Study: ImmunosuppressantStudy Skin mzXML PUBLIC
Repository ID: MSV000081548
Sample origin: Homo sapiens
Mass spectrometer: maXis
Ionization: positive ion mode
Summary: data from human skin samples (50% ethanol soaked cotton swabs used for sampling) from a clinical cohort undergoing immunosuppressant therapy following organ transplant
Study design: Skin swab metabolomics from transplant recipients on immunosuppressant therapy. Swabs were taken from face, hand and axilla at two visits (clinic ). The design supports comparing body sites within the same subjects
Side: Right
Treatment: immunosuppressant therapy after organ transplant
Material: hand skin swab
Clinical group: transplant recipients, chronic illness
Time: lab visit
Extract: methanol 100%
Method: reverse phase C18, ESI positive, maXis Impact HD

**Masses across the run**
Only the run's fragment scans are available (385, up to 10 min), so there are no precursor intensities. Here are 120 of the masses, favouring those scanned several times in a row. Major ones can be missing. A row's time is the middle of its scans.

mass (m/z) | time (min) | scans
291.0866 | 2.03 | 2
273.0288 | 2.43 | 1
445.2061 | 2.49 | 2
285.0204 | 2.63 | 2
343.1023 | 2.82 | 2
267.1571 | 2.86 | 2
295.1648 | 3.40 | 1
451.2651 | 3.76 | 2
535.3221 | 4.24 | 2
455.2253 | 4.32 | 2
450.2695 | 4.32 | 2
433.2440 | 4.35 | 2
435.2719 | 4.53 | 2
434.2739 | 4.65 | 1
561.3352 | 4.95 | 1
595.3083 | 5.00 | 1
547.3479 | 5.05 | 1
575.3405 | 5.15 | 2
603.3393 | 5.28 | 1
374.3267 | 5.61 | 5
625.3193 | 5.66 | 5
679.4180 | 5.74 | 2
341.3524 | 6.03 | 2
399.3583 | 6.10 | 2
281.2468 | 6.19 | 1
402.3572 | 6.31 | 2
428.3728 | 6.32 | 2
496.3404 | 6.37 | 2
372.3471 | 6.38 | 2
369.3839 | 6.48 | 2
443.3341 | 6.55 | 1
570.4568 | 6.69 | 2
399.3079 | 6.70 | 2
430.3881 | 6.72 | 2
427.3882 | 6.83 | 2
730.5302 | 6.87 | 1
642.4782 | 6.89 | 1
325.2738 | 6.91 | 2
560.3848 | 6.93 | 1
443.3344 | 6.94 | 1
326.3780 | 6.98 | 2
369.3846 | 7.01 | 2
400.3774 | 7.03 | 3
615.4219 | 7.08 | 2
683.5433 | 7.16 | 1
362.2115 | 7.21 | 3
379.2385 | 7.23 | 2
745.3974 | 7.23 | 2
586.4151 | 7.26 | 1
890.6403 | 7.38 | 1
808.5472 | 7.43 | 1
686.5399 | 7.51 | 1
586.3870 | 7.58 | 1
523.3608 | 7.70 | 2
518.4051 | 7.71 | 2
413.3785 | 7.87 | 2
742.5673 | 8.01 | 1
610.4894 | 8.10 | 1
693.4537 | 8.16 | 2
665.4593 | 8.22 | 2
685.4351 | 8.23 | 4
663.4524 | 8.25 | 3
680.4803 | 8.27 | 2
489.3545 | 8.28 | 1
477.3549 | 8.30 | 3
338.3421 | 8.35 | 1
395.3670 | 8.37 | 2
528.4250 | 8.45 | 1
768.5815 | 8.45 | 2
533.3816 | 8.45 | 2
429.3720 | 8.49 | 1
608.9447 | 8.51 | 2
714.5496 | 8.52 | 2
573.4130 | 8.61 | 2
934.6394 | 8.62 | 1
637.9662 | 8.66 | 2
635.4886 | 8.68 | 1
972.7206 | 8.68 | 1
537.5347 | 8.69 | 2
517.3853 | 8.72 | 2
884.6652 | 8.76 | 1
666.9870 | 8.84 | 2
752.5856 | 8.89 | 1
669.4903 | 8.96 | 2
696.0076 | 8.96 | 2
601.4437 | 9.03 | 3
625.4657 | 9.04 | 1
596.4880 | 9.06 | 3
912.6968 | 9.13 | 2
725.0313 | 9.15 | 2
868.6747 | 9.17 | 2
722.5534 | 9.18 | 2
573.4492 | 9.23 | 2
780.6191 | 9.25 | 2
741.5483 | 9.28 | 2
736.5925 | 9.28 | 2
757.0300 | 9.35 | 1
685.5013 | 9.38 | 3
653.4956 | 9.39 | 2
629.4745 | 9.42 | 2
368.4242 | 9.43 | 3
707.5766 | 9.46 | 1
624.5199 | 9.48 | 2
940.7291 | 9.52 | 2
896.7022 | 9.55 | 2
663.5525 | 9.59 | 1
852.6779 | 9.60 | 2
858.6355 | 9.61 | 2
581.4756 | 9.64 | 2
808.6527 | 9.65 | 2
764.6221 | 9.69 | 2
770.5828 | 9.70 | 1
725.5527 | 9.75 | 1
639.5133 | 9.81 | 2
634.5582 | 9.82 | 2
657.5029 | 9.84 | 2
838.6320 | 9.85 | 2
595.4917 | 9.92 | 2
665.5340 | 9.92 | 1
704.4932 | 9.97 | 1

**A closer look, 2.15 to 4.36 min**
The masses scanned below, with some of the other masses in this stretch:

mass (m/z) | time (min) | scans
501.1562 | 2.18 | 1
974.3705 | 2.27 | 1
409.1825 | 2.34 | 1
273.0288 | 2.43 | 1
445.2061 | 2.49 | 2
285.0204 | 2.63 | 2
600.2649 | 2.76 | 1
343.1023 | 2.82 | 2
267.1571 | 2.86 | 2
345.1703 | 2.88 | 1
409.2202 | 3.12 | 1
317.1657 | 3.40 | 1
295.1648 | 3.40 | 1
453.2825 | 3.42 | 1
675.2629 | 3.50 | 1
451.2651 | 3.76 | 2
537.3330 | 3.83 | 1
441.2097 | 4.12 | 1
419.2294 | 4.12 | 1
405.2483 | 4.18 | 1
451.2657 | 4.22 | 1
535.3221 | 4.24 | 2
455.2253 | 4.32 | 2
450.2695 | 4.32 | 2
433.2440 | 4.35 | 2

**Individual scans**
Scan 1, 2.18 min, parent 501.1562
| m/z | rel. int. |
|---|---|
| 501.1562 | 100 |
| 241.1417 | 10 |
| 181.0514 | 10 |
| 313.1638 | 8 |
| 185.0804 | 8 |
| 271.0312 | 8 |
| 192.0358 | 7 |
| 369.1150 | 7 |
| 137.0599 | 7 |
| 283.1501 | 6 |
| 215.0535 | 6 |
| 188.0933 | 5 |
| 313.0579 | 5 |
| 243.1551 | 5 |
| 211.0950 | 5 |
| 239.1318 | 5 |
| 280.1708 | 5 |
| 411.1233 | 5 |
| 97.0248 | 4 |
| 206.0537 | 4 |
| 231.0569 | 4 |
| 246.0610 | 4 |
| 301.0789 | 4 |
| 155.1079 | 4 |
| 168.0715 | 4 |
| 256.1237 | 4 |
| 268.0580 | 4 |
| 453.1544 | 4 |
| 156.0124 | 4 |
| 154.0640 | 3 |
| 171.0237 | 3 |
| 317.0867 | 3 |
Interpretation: Tentative composition C20H30NaO13+. A better scan would help confirm this.

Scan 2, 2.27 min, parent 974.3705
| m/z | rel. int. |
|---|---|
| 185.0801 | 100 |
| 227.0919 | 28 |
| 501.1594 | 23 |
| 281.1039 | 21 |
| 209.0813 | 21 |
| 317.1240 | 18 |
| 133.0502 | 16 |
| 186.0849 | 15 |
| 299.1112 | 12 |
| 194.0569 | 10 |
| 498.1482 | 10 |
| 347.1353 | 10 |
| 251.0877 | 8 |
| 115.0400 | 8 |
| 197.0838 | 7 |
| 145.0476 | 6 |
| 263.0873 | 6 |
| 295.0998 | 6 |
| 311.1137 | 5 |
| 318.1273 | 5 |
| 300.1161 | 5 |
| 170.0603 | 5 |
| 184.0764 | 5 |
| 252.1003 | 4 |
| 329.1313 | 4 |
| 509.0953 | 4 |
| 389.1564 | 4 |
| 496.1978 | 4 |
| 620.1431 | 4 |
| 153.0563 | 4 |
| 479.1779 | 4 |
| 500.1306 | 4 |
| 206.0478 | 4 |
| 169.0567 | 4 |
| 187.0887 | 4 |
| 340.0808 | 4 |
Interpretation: Tentative composition C40H64NO26+.
Assigned peaks:
  501.1594 = C22H29O13+
  496.1978 = C27H30NO8+
  347.1353 = C15H23O9+
  329.1313 = C26H17+
  317.1240 = C14H21O8+
  311.1137 = C15H19O7+
  299.1112 = C14H19O7+
  281.1039 = C14H17O6+
  263.0873 = C21H11+
  227.0919 = C11H15O5+
  209.0813 = C11H13O4+
  194.0569 = C10H10O4+•
  185.0801 = C9H13O4+
  184.0764 = C12H10NO+
  170.0603 = C11H8NO+
  133.0502 = C5H9O4+
  115.0400 = C5H7O3+

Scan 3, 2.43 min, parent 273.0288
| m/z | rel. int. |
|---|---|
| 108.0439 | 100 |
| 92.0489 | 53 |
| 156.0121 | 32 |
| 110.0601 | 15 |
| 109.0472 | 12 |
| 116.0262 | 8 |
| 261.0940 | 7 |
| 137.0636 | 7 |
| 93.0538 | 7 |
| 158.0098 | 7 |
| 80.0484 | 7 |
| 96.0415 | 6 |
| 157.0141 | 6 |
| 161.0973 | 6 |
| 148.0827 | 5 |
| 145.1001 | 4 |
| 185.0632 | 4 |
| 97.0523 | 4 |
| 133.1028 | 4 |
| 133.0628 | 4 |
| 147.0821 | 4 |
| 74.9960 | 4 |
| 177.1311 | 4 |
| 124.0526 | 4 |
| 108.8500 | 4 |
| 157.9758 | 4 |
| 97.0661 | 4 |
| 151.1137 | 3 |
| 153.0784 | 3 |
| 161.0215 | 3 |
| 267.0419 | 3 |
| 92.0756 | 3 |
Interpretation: By mass alone: 92.0489 C6H6N+. Candidate ion formulas, none certain: C8H9N4O5S+ 0.26. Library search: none.

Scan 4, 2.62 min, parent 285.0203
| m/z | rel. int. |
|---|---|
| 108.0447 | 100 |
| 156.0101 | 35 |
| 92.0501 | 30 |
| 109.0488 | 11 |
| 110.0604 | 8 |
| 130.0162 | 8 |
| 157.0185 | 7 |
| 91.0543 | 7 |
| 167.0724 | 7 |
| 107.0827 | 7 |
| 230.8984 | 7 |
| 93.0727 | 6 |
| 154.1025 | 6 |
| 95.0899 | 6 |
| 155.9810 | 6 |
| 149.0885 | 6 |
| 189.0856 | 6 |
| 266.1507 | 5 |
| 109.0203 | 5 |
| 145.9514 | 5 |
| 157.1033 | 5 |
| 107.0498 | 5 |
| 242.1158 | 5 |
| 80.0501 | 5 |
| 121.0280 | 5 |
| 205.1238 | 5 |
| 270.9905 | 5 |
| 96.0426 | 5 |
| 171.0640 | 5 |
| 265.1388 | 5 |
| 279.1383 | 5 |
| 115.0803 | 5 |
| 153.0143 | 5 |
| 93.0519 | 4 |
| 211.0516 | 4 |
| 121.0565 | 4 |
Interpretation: Tentatively Sulfachloropyridazine, Nc1ccc(S(=O)(=O)Nc2ccc(Cl)nn2)cc1 (C10H9ClN4O2S, [M+H]+). Class: Benzene and substituted derivatives.
Assigned peaks:
  157.0185 = C4H5N4OS+
  156.0101 = C4H4N4OS+•
  130.0162 = C4H5ClN3+
  110.0604 = C6H8NO+
  108.0447 = C6H6NO+
  107.0498 = C7H7O+
  92.0501 = C6H6N+
  91.0543 = C7H7+
  80.0501 = C5H6N+
Chance of each structure for C10H9ClN4O2S [M+H]+:
  56% Sulfachloropyridazine, Nc1ccc(S(=O)(=O)Nc2ccc(Cl)nn2)cc1
  18% Sulfaclozine, Nc1ccc(S(=O)(=O)Nc2cncc(Cl)n2)cc1
  26% none of these

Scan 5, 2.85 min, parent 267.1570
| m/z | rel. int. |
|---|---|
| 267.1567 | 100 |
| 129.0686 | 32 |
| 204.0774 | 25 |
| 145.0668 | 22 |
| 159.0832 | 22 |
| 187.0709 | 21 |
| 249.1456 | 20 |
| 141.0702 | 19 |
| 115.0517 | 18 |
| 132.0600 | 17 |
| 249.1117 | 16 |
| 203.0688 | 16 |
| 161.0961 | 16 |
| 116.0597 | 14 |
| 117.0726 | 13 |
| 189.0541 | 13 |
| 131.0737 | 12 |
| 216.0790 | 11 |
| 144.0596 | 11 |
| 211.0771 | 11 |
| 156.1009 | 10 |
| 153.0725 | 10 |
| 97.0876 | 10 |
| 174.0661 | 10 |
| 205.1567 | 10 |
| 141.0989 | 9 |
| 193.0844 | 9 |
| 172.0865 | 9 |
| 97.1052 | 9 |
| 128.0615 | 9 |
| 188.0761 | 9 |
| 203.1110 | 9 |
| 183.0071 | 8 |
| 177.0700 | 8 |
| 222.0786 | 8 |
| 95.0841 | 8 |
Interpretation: Tentative composition C13H24NaO4+.

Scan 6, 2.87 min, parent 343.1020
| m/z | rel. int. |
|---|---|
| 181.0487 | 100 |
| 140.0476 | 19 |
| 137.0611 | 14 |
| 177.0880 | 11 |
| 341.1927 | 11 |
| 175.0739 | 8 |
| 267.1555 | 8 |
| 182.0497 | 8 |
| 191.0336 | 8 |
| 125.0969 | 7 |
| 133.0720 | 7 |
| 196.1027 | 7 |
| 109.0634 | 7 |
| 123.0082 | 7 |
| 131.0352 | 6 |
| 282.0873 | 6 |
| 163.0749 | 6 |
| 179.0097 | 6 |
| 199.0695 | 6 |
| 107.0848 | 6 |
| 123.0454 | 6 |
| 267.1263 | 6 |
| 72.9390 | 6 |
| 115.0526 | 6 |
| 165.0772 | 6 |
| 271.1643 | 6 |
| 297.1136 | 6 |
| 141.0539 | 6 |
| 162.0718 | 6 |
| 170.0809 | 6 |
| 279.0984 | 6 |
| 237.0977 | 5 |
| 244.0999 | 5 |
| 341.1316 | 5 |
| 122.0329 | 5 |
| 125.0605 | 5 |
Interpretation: Tentative composition C15H19O9+.
Assigned peaks:
  191.0336 = C10H7O4+
  181.0487 = C9H9O4+
  163.0749 = C10H11O2+
  140.0476 = C7H8O3+•
  125.0969 = C8H13O+
  125.0605 = C7H9O2+
  107.0848 = C8H11+

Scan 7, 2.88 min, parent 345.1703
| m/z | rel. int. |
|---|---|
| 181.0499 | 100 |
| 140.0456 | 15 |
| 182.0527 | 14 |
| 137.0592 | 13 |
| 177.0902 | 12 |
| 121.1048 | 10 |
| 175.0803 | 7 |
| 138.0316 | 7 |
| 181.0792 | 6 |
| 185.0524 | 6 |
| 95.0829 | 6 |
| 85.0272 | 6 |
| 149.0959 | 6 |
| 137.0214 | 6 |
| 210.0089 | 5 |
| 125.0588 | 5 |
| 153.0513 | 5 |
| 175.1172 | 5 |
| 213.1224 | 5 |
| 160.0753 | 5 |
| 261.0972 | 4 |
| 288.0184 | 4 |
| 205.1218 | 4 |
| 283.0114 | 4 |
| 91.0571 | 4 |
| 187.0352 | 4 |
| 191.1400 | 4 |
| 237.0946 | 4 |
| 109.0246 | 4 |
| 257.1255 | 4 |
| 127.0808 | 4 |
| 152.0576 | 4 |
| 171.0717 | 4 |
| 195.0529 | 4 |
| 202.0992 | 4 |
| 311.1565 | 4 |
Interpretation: Ion C20H25O5+, likely [M+H]+ of C20H24O5; structure open.
Assigned peaks:
  205.1218 = C13H17O2+
  181.0499 = C9H9O4+
  177.0902 = C11H13O2+
  149.0959 = C10H13O+
  137.0592 = C8H9O2+
  125.0588 = C7H9O2+

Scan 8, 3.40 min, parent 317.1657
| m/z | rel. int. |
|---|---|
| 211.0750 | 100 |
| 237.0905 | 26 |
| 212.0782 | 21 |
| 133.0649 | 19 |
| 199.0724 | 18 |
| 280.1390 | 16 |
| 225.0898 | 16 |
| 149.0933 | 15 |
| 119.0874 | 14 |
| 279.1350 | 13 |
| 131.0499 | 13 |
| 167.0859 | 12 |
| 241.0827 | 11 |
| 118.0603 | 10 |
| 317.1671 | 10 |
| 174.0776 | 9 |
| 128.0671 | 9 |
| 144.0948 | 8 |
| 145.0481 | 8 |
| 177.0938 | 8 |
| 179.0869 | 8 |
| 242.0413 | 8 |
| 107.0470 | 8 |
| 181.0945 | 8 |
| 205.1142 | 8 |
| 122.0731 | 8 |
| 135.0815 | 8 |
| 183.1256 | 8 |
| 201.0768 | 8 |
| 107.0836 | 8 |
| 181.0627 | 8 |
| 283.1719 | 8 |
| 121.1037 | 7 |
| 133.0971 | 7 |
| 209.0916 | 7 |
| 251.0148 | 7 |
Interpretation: By mass alone: 135.0815 C9H11O+, 133.0971 C5H13N2O2+. Candidate ion formulas, none certain: C19H26O2P+ 0.17. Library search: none.

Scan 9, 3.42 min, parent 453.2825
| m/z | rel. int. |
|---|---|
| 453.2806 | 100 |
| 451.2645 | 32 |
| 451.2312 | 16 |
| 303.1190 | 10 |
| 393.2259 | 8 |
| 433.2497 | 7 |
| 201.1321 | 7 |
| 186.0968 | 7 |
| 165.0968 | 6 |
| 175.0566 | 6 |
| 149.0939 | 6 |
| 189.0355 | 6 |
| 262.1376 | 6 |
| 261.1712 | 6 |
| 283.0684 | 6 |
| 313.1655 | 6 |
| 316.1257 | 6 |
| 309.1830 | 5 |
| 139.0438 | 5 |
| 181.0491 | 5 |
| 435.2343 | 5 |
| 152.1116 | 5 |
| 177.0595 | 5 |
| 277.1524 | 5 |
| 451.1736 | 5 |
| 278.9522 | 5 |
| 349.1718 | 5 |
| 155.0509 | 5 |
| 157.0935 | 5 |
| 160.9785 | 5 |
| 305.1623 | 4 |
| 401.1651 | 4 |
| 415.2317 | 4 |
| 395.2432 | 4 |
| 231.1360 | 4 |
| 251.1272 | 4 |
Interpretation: Tentative composition C23H42NaO7+. This spectrum alone may not be enough to confirm it.

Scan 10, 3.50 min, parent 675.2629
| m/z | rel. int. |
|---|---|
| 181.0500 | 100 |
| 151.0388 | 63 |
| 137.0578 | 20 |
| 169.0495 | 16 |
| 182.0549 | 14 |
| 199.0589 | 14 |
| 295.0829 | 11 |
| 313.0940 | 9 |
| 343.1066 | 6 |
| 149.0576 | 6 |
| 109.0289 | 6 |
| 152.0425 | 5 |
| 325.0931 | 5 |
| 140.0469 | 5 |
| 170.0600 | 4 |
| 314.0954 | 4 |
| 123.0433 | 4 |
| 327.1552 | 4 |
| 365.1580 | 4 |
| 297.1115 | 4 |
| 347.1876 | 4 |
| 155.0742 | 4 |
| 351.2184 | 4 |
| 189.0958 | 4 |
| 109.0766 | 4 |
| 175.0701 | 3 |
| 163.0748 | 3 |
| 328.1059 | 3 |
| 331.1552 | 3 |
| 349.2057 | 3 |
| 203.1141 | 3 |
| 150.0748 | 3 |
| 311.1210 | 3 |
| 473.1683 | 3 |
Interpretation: Tentatively COc1cc(CC(CO)C(CO)Cc2ccc(OC3OC(COC(=O)c4ccc(O)c(OC)c4)C(O)C(O)C3O)c(OC)c2)ccc1O or a related isomer (C34H42O14, [M+H]+). Class: Lignan glycosides.
Assigned peaks:
  325.0931 = C15H17O8+
  313.0940 = C14H17O8+
  295.0829 = C14H15O7+
  181.0500 = C9H9O4+
  169.0495 = C8H9O4+
  151.0388 = C8H7O3+
  109.0289 = C6H5O2+

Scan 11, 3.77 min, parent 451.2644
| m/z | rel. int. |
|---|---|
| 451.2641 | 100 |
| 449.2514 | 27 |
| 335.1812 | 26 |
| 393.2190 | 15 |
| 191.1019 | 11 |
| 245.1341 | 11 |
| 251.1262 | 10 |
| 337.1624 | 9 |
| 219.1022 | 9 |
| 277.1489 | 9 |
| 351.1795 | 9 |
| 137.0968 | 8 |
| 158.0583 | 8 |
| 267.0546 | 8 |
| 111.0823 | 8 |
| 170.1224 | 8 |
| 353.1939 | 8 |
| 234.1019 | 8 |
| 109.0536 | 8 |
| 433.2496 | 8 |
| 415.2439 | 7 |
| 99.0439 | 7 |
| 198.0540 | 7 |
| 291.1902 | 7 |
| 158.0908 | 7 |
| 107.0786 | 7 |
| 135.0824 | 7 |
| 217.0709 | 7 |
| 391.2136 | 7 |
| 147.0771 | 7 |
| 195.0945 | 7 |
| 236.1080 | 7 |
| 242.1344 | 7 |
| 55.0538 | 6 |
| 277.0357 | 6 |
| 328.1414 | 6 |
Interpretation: Losses from the precursor: 2 H2O to 415.2439. By mass alone: 137.0968 C9H13O+, 55.0538 C4H7+. No confident formula. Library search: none.

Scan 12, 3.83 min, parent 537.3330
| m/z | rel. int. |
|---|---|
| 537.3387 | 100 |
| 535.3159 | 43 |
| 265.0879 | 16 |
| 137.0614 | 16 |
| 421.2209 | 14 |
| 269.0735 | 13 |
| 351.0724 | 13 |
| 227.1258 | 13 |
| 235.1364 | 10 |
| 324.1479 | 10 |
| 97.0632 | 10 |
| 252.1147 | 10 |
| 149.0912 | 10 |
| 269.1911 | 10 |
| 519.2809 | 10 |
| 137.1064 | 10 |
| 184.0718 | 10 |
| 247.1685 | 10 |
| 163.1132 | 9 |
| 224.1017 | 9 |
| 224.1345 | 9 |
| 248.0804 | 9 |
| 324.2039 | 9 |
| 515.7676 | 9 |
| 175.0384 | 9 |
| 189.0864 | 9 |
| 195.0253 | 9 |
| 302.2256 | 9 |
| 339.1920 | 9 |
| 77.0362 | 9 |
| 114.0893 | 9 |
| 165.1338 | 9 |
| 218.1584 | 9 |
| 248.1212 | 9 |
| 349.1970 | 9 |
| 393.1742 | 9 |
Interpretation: By mass alone: 149.0912 C5H13N2O3+. No confident formula. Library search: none.

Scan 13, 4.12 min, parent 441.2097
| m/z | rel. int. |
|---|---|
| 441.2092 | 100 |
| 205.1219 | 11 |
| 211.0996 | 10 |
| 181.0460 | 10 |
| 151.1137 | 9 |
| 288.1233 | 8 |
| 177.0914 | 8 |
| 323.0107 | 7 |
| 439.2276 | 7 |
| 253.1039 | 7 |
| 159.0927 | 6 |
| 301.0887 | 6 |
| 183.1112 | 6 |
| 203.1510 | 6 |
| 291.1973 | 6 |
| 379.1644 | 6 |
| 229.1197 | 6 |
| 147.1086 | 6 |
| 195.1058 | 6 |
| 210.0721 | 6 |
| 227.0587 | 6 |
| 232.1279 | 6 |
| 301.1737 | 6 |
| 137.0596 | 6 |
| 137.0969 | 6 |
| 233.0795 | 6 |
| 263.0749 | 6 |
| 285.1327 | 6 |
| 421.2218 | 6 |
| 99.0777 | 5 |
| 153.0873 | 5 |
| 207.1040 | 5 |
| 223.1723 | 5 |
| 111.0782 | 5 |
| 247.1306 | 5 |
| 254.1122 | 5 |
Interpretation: Tentative composition C20H34NaO9+. Another ion of the same compound would help confirm this.

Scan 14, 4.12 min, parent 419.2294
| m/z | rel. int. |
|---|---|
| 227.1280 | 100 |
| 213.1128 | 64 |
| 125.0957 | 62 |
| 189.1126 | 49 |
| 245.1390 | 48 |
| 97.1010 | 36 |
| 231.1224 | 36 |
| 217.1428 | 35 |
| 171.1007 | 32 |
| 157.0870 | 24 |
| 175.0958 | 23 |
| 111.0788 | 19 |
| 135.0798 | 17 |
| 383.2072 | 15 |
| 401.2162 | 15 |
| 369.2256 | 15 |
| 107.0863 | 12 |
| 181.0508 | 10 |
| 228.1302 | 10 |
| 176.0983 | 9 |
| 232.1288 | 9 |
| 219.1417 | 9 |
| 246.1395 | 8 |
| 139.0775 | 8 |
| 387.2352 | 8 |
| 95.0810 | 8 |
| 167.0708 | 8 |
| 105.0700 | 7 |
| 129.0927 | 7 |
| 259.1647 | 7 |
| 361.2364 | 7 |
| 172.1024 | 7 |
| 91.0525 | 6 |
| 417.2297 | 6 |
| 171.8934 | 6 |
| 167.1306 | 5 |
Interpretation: Tentative composition C20H35O9+.
Assigned peaks:
  401.2162 = C20H33O8+ (loss of H2O)
  383.2072 = C20H31O7+ (loss of 2 H2O)
  245.1390 = C12H21O5+
  231.1224 = C11H19O5+
  227.1280 = C12H19O4+
  217.1428 = C11H21O4+
  213.1128 = C11H17O4+
  189.1126 = C9H17O4+
  181.0508 = C9H9O4+
  175.0958 = C8H15O4+
  171.1007 = C9H15O3+
  167.0708 = C9H11O3+
  157.0870 = C8H13O3+
  135.0798 = C9H11O+
  125.0957 = C8H13O+
  107.0863 = C8H11+
  105.0700 = C8H9+
  97.1010 = C7H13+

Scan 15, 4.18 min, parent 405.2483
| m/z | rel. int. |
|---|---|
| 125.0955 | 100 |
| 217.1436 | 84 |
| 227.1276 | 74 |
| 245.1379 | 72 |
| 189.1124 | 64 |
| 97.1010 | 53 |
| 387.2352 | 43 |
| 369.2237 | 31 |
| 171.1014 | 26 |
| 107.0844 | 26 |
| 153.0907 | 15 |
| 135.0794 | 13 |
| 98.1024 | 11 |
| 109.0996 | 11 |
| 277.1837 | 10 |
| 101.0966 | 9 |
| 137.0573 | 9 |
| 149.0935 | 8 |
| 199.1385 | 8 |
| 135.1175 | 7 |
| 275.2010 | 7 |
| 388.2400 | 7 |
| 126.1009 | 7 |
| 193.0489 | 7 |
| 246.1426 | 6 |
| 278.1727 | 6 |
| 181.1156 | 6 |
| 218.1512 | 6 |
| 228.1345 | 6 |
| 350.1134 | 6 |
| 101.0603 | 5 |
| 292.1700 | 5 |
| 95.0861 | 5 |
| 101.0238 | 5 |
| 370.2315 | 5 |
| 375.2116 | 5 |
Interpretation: Tentative composition C20H37O8+.
Assigned peaks:
  275.2010 = C18H27O2+
  245.1379 = C12H21O5+
  227.1276 = C12H19O4+
  217.1436 = C11H21O4+
  193.0489 = C10H9O4+
  189.1124 = C9H17O4+
  171.1014 = C9H15O3+
  153.0907 = C9H13O2+
  135.1175 = C10H15+
  125.0955 = C8H13O+
  101.0966 = C6H13O+
  101.0603 = C5H9O2+
  101.0238 = C4H5O3+
  97.1010 = C7H13+
  95.0861 = C7H11+

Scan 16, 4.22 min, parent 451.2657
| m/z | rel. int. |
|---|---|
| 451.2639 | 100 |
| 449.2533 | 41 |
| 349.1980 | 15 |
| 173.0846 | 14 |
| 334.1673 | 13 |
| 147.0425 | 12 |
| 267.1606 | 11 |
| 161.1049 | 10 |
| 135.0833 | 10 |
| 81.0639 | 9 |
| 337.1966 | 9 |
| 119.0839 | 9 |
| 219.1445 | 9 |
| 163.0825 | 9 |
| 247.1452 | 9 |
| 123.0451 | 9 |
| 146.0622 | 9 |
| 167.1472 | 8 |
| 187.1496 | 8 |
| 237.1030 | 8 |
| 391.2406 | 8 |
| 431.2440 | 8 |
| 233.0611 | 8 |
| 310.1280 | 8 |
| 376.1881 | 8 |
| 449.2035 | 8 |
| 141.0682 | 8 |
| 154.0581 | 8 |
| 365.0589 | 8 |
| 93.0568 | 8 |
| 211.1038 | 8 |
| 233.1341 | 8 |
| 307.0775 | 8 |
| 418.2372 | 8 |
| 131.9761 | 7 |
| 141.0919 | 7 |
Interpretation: By mass alone: 141.0919 C8H13O2+, 123.0451 C7H7O2+. No confident formula. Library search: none.

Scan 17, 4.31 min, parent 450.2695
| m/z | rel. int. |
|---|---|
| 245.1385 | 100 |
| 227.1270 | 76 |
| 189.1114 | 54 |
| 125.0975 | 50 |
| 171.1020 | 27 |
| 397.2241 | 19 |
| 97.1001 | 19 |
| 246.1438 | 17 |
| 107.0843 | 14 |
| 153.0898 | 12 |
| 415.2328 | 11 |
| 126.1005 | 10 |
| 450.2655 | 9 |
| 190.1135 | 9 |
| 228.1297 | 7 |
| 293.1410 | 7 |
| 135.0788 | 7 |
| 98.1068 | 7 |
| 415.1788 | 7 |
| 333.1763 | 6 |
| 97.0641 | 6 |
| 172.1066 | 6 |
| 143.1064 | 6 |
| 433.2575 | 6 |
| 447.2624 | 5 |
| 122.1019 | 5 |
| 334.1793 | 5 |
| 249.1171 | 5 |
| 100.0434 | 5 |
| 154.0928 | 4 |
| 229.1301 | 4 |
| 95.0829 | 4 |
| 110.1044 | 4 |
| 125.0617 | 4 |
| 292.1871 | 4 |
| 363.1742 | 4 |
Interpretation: Tentative composition C21H40NO9+.
Assigned peaks:
  450.2655 = precursor
  415.2328 = C21H35O8+ (loss of H2O + NH3)
  397.2241 = C21H33O7+ (loss of 2 H2O + NH3)
  245.1385 = C12H21O5+
  227.1270 = C12H19O4+
  189.1114 = C9H17O4+
  171.1020 = C9H15O3+
  143.1064 = C8H15O2+
  97.0641 = C6H9O+

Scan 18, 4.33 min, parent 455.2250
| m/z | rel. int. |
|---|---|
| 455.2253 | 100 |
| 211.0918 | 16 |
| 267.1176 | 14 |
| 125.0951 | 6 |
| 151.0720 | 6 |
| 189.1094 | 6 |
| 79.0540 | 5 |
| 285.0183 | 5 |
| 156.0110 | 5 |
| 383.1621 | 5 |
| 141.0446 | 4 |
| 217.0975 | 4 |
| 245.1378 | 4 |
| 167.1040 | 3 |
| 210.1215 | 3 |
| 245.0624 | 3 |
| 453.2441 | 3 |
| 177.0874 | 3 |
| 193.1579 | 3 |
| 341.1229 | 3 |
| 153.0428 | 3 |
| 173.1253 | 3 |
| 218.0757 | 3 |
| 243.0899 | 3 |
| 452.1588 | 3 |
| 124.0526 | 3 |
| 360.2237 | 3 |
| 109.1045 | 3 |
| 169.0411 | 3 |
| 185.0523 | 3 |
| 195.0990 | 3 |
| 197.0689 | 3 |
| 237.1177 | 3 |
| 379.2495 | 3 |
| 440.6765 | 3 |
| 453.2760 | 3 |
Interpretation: Tentative composition C21H36NaO9+. A better scan would help confirm this.

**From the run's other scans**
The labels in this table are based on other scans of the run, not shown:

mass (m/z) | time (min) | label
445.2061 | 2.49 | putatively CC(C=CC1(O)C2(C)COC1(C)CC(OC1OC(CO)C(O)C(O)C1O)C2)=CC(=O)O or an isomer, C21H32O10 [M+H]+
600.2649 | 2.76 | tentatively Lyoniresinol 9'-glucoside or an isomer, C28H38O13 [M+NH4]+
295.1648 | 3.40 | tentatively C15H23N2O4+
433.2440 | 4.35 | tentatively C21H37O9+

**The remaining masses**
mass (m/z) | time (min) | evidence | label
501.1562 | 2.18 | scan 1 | tentatively C20H30NaO13+
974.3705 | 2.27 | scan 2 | tentatively C40H64NO26+
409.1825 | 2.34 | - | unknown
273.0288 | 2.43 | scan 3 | unknown
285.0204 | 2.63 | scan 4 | tentatively Sulfachloropyridazine, C10H9ClN4O2S [M+H]+, often an added standard
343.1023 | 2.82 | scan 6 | tentatively C15H19O9+
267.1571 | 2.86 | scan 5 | tentatively C13H24NaO4+
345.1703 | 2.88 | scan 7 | probably C20H24O5 [M+H]+
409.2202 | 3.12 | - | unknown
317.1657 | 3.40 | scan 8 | unknown
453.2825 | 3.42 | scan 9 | tentatively C23H42NaO7+
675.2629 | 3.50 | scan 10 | tentatively COc1cc(CC(CO)C(CO)Cc2ccc(OC3OC(COC(=O)c4ccc(O)c(OC)c4)C(O)C(O)C3O)c(OC)c2)ccc1O or an isomer, C34H42O14 [M+H]+
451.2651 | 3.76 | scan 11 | unknown
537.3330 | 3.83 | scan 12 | unknown
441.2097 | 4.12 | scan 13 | tentatively C20H34NaO9+
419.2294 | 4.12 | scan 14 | tentatively C20H35O9+
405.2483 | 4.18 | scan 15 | tentatively C20H37O8+
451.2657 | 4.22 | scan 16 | unknown
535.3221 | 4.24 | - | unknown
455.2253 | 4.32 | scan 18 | tentatively C21H36NaO9+
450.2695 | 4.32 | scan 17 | tentatively C21H40NO9+